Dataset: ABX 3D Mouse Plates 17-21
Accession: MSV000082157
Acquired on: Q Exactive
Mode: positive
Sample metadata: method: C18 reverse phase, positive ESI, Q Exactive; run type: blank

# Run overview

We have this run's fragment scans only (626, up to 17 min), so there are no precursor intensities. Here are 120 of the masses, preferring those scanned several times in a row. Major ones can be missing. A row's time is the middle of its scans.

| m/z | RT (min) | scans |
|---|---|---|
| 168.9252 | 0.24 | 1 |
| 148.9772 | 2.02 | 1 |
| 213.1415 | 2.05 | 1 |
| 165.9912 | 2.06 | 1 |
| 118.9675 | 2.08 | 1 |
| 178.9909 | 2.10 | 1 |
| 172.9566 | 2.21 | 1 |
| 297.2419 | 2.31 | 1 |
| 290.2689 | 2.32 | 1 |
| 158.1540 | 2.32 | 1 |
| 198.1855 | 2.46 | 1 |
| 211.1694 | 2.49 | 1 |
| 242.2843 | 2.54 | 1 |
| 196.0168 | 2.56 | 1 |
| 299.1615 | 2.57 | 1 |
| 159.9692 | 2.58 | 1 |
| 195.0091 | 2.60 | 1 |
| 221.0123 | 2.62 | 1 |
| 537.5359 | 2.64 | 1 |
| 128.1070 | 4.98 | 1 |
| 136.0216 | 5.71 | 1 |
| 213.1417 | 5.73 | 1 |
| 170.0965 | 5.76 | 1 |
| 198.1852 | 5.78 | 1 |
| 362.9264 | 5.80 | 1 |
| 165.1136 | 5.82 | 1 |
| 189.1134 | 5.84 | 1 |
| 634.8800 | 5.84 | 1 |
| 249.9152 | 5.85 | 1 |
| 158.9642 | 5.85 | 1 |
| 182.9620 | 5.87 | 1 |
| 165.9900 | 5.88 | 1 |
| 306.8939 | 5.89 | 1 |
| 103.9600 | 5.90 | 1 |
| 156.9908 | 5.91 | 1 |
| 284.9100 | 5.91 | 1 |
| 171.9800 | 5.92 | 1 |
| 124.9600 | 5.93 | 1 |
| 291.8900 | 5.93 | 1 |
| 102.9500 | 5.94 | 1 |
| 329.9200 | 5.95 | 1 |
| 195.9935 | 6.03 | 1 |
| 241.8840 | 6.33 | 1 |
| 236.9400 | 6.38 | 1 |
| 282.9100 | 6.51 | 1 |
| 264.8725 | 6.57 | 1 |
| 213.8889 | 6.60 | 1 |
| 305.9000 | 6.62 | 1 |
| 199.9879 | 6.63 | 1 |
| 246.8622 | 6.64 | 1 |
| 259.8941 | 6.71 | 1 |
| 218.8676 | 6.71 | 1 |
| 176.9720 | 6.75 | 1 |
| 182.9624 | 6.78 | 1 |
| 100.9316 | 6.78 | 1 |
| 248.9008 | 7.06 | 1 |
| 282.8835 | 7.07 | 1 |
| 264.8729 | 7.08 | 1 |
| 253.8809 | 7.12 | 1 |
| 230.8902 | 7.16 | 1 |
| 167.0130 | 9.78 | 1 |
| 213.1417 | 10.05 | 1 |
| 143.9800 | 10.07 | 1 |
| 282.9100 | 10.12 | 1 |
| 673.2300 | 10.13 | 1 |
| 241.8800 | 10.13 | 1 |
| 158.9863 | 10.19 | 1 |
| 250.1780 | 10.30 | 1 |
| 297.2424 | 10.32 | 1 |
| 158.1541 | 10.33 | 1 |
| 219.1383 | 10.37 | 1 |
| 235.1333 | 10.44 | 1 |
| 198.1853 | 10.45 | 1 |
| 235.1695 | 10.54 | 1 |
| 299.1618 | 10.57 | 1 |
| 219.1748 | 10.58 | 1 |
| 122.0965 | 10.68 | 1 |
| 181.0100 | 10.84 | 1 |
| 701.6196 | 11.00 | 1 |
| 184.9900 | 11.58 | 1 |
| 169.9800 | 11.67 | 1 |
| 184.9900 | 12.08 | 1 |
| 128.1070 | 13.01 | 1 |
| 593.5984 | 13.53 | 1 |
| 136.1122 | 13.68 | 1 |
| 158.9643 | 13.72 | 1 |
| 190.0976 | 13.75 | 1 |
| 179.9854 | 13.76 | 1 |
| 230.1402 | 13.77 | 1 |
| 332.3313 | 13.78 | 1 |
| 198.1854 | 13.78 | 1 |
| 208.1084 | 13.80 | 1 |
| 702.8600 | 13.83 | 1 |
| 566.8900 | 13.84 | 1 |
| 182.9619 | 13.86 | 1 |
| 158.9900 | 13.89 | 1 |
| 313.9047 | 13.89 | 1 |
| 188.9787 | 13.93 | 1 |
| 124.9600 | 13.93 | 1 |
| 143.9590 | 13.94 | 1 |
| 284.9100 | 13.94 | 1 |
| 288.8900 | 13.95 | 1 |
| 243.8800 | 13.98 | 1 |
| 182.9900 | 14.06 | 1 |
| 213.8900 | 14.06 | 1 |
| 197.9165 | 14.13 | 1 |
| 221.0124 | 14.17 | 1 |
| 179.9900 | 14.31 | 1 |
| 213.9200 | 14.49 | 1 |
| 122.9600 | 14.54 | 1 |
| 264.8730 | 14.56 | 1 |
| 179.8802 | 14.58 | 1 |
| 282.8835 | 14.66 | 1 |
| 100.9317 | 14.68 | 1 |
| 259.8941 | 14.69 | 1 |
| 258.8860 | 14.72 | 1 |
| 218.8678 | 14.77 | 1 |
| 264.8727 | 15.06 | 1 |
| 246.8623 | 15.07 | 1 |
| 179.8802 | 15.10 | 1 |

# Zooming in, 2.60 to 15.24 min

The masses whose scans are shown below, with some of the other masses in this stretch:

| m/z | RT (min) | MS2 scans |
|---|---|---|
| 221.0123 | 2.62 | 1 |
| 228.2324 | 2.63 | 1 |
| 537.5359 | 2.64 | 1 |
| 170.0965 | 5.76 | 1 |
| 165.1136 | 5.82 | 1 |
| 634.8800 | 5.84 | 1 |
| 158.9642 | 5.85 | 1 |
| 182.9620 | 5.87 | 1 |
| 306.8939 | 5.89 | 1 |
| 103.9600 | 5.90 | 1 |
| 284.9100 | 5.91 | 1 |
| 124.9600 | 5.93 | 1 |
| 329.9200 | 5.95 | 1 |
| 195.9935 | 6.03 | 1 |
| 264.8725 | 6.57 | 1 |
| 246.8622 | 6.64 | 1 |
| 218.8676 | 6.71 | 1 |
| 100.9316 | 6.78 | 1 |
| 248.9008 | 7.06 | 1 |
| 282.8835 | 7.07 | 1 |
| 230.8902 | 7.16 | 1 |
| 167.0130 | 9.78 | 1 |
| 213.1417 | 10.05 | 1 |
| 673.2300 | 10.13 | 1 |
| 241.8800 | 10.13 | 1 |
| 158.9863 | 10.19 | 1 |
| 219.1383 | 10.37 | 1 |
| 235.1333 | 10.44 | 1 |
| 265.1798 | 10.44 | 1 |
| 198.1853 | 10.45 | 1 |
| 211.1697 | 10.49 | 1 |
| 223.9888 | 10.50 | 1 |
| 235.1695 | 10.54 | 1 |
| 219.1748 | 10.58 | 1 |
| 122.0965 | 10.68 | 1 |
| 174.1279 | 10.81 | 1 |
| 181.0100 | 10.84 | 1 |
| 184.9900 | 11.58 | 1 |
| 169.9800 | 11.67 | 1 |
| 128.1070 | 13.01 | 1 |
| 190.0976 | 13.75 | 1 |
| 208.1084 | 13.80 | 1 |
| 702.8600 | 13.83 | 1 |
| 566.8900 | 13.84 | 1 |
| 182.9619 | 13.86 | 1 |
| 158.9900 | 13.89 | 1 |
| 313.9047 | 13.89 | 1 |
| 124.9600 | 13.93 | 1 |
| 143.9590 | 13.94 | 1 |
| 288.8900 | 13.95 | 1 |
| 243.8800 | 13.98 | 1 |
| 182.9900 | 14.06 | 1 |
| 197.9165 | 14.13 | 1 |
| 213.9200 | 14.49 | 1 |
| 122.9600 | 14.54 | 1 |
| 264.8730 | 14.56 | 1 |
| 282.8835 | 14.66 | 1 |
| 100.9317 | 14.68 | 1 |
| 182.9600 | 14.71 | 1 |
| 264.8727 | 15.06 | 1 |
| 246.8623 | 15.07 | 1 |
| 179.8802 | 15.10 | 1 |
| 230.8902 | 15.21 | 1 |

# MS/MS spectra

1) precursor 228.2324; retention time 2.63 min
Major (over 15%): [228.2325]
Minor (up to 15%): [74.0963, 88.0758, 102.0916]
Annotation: C14H30NO+; most likely C14H29NO as [M+H]+. No structure assigned. (p = 0.92).
Assigned peaks: 74.0963: C4H12N+ (C10H18O lost); 88.0758: C4H10NO+ (C10H20 lost); 102.0916: C5H12NO+ (C9H18 lost); 228.2325: C14H30NO+ (precursor)
Ranked candidates for C14H29NO [M+H]+: Tetradecanamide, CCCCCCCCCCCCCC(N)=O, p=48%; 4-decylmorpholine, CCCCCCCCCCN1CCOCC1, p=6%; none of these, p=46%

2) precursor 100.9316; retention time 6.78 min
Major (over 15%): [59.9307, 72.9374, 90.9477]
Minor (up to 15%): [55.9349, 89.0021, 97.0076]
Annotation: Reads as inorganic or metal-containing ion. (p = 0.80)

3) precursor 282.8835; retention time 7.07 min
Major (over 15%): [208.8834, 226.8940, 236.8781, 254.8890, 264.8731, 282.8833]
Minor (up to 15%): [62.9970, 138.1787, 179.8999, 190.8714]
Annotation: Reads as inorganic or metal-containing ion. (p = 0.80)

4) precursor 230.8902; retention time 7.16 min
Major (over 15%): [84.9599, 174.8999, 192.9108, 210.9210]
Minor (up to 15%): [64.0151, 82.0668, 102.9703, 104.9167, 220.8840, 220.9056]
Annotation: Reads as inorganic or metal-containing ion. (p = 0.80)

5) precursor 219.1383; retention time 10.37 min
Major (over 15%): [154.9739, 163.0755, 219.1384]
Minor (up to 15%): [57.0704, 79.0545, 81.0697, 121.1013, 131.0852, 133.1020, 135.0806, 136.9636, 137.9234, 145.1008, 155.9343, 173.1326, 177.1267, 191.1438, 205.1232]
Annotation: Best ion formula, uncertain: C14H19O2+. The call may need more than this one scan. (p = 0.77).
Assigned peaks: 57.0704: C4H9+ (C10H10O2 lost); 79.0545: C6H7+ (C8H12O2 lost); 81.0697: C6H9+ (C8H10O2 lost); 121.1013: C9H13+ (C5H6O2 lost); 131.0852: C10H11+ (C4H8O2 lost); 133.1020: C10H13+ (C4H6O2 lost); 135.0806: C9H11O+ (C5H8O lost); 145.1008: C11H13+ (C3H6O2 lost); 163.0755: C10H11O2+ (C4H8 lost); 173.1326: C13H17+ (CH2O2 lost); 177.1267: C12H17O+ (C2H2O lost); 191.1438: C13H19O+ (CO lost); 205.1232: C13H17O2+ (CH2 lost); 219.1384: C14H19O2+ (precursor)

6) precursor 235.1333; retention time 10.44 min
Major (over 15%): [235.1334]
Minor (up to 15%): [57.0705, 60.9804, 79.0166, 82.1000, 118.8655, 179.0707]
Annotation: Best ion formula, uncertain: C14H19O3+. (p = 0.73).
Assigned peaks: 57.0705: C4H9+ (C10H10O3 lost); 179.0707: C10H11O3+ (C4H8 lost); 235.1334: C14H19O3+ (precursor)

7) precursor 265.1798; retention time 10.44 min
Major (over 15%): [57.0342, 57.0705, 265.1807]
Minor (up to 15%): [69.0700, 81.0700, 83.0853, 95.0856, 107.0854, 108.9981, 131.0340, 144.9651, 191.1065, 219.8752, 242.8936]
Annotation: Best ion formula, uncertain: C16H25O3+. (p = 0.88).
Assigned peaks: 57.0342: C3H5O+; 57.0705: C4H9+; 69.0700: C5H9+ (C11H16O3 lost); 81.0700: C6H9+ (C10H16O3 lost); 83.0853: C6H11+ (C10H14O3 lost); 95.0856: C7H11+ (C9H14O3 lost); 107.0854: C8H11+ (C8H14O3 lost); 191.1065: C12H15O2+ (C4H10O lost); 265.1807: C16H25O3+ (precursor)

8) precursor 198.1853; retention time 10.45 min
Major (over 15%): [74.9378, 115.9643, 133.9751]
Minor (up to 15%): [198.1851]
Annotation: Best ion formula, uncertain: C12H24NO+. The call may need more than this one scan. Some main peaks are unassigned, so the spectrum may be mixed.

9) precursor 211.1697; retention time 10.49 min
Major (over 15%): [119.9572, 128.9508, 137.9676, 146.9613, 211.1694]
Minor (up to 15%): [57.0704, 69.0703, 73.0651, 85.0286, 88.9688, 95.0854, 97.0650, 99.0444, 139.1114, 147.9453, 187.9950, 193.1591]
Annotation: Reads as inorganic or metal-containing ion. (p = 0.80)

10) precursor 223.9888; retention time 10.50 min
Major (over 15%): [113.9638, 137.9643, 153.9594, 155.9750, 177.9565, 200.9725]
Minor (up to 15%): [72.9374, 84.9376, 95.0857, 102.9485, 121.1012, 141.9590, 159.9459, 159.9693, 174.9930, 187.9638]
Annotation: Reads as inorganic or metal-containing ion. (p = 0.80)

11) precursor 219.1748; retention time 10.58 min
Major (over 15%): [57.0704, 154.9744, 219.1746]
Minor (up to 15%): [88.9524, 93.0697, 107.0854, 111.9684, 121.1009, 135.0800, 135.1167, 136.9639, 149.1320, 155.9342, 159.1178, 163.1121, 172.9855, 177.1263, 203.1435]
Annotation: C15H23O+; most likely C15H22O as [M+H]+. No structure assigned.

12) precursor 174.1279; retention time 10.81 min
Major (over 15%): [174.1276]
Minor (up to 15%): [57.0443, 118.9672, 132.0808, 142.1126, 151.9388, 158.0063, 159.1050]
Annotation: C12H16N+; most likely C12H15N as [M+H]+. No structure assigned.

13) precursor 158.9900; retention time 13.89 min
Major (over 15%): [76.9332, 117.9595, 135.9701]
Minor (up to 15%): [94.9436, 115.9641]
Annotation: Reads as inorganic or metal-containing ion. (p = 0.80)

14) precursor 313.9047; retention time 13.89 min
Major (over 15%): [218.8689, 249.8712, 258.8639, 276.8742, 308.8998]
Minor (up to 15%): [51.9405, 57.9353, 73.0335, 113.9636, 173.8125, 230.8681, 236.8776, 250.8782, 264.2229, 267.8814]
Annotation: Reads as inorganic or metal-containing ion. (p = 0.80)

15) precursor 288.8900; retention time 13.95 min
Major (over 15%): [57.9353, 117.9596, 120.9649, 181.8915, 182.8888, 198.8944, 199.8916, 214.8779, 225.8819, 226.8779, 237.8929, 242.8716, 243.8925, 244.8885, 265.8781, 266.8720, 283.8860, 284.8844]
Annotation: Reads as inorganic or metal-containing ion. (p = 0.80)

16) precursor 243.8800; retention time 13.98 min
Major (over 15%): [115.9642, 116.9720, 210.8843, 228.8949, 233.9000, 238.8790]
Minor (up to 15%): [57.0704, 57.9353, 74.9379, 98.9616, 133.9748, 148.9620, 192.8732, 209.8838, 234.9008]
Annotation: Reads as inorganic or metal-containing ion. (p = 0.80)

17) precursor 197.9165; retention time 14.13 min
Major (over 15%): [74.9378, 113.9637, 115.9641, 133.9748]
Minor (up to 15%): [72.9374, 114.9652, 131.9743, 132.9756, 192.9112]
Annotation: Reads as inorganic or metal-containing ion. (p = 0.80)

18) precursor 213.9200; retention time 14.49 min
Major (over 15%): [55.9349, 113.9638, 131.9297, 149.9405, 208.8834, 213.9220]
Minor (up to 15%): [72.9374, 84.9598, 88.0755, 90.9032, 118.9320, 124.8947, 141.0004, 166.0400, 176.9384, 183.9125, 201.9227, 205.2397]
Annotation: Reads as inorganic or metal-containing ion. (p = 0.80)

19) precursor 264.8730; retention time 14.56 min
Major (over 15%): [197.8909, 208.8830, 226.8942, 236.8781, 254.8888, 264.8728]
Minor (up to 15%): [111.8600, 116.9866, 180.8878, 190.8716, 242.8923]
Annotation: Reads as inorganic or metal-containing ion. (p = 0.80)

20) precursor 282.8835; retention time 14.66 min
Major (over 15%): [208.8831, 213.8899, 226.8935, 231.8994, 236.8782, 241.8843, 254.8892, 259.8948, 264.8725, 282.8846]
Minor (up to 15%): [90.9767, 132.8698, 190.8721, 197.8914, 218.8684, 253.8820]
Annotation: Reads as inorganic or metal-containing ion. (p = 0.80)

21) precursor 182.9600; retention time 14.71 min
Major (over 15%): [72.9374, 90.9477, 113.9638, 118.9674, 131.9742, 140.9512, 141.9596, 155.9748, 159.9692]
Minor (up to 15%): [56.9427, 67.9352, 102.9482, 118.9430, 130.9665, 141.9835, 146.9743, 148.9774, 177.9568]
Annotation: Reads as inorganic or metal-containing ion. (p = 0.80)

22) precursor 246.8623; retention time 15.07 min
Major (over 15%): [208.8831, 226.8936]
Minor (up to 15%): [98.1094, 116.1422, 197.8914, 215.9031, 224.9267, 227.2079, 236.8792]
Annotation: Reads as inorganic or metal-containing ion. (p = 0.80)

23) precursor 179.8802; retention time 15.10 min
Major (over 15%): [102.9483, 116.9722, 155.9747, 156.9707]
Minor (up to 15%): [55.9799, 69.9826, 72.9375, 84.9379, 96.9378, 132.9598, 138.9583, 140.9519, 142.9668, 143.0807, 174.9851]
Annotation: Reads as inorganic or metal-containing ion. (p = 0.80)

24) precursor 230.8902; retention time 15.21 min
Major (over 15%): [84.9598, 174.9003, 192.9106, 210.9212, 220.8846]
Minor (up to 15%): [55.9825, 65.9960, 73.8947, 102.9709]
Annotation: Reads as inorganic or metal-containing ion. (p = 0.80)

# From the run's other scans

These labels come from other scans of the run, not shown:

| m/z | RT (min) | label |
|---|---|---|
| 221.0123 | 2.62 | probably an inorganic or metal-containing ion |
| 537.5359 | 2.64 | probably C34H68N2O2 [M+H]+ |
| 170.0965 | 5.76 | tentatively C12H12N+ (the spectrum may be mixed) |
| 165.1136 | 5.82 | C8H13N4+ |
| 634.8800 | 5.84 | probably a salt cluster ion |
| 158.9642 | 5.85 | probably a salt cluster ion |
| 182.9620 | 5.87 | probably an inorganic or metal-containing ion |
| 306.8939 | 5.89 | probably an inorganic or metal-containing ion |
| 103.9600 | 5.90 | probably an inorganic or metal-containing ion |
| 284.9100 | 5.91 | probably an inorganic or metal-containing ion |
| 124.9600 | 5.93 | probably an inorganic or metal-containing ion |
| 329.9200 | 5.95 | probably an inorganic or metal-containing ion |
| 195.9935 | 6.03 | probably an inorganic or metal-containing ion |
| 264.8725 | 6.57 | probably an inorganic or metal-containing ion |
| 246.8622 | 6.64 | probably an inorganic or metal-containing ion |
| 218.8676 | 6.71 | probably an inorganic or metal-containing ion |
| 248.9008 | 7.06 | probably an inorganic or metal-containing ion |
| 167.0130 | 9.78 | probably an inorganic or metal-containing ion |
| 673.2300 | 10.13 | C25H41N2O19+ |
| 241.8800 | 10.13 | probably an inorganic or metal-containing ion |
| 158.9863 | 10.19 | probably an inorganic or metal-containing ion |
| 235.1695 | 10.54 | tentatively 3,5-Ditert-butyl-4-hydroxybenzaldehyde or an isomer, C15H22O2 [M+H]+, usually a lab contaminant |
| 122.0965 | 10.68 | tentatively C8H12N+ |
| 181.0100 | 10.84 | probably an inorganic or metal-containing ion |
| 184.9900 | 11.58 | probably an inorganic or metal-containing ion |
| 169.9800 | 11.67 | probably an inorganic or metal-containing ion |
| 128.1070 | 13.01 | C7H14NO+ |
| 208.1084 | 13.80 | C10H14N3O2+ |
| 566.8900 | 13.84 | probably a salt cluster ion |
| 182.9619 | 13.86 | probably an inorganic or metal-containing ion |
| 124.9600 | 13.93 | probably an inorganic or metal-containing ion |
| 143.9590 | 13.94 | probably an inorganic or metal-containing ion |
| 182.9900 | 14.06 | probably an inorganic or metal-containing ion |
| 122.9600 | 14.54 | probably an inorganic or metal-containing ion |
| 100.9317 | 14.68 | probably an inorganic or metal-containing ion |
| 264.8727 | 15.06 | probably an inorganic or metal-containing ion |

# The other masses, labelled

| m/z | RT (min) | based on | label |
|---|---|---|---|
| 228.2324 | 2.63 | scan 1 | probably C14H29NO [M+H]+ |
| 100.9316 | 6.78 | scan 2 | probably an inorganic or metal-containing ion |
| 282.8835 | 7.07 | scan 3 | probably an inorganic or metal-containing ion |
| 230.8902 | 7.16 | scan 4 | probably an inorganic or metal-containing ion |
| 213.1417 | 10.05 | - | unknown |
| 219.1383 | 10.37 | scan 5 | tentatively C14H19O2+ |
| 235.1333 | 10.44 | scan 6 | tentatively C14H19O3+ |
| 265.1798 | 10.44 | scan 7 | tentatively C16H25O3+ |
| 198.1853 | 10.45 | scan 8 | tentatively C12H24NO+ (the spectrum may be mixed) |
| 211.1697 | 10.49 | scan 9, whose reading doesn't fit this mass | unknown |
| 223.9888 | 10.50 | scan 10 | probably an inorganic or metal-containing ion |
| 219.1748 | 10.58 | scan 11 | probably C15H22O [M+H]+ |
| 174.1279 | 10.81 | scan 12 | probably C12H15N [M+H]+ |
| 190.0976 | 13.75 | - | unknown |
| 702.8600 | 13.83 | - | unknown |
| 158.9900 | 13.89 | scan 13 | probably an inorganic or metal-containing ion |
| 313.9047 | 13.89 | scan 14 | probably an inorganic or metal-containing ion |
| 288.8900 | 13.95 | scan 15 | probably an inorganic or metal-containing ion |
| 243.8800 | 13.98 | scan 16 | probably an inorganic or metal-containing ion |
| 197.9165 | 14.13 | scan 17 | probably an inorganic or metal-containing ion |
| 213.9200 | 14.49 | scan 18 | probably an inorganic or metal-containing ion |
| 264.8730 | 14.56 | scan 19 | probably an inorganic or metal-containing ion |
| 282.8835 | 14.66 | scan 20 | probably an inorganic or metal-containing ion |
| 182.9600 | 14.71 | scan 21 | probably an inorganic or metal-containing ion |
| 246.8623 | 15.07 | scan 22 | probably an inorganic or metal-containing ion |
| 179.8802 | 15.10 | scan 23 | probably an inorganic or metal-containing ion |
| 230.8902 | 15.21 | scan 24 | probably an inorganic or metal-containing ion |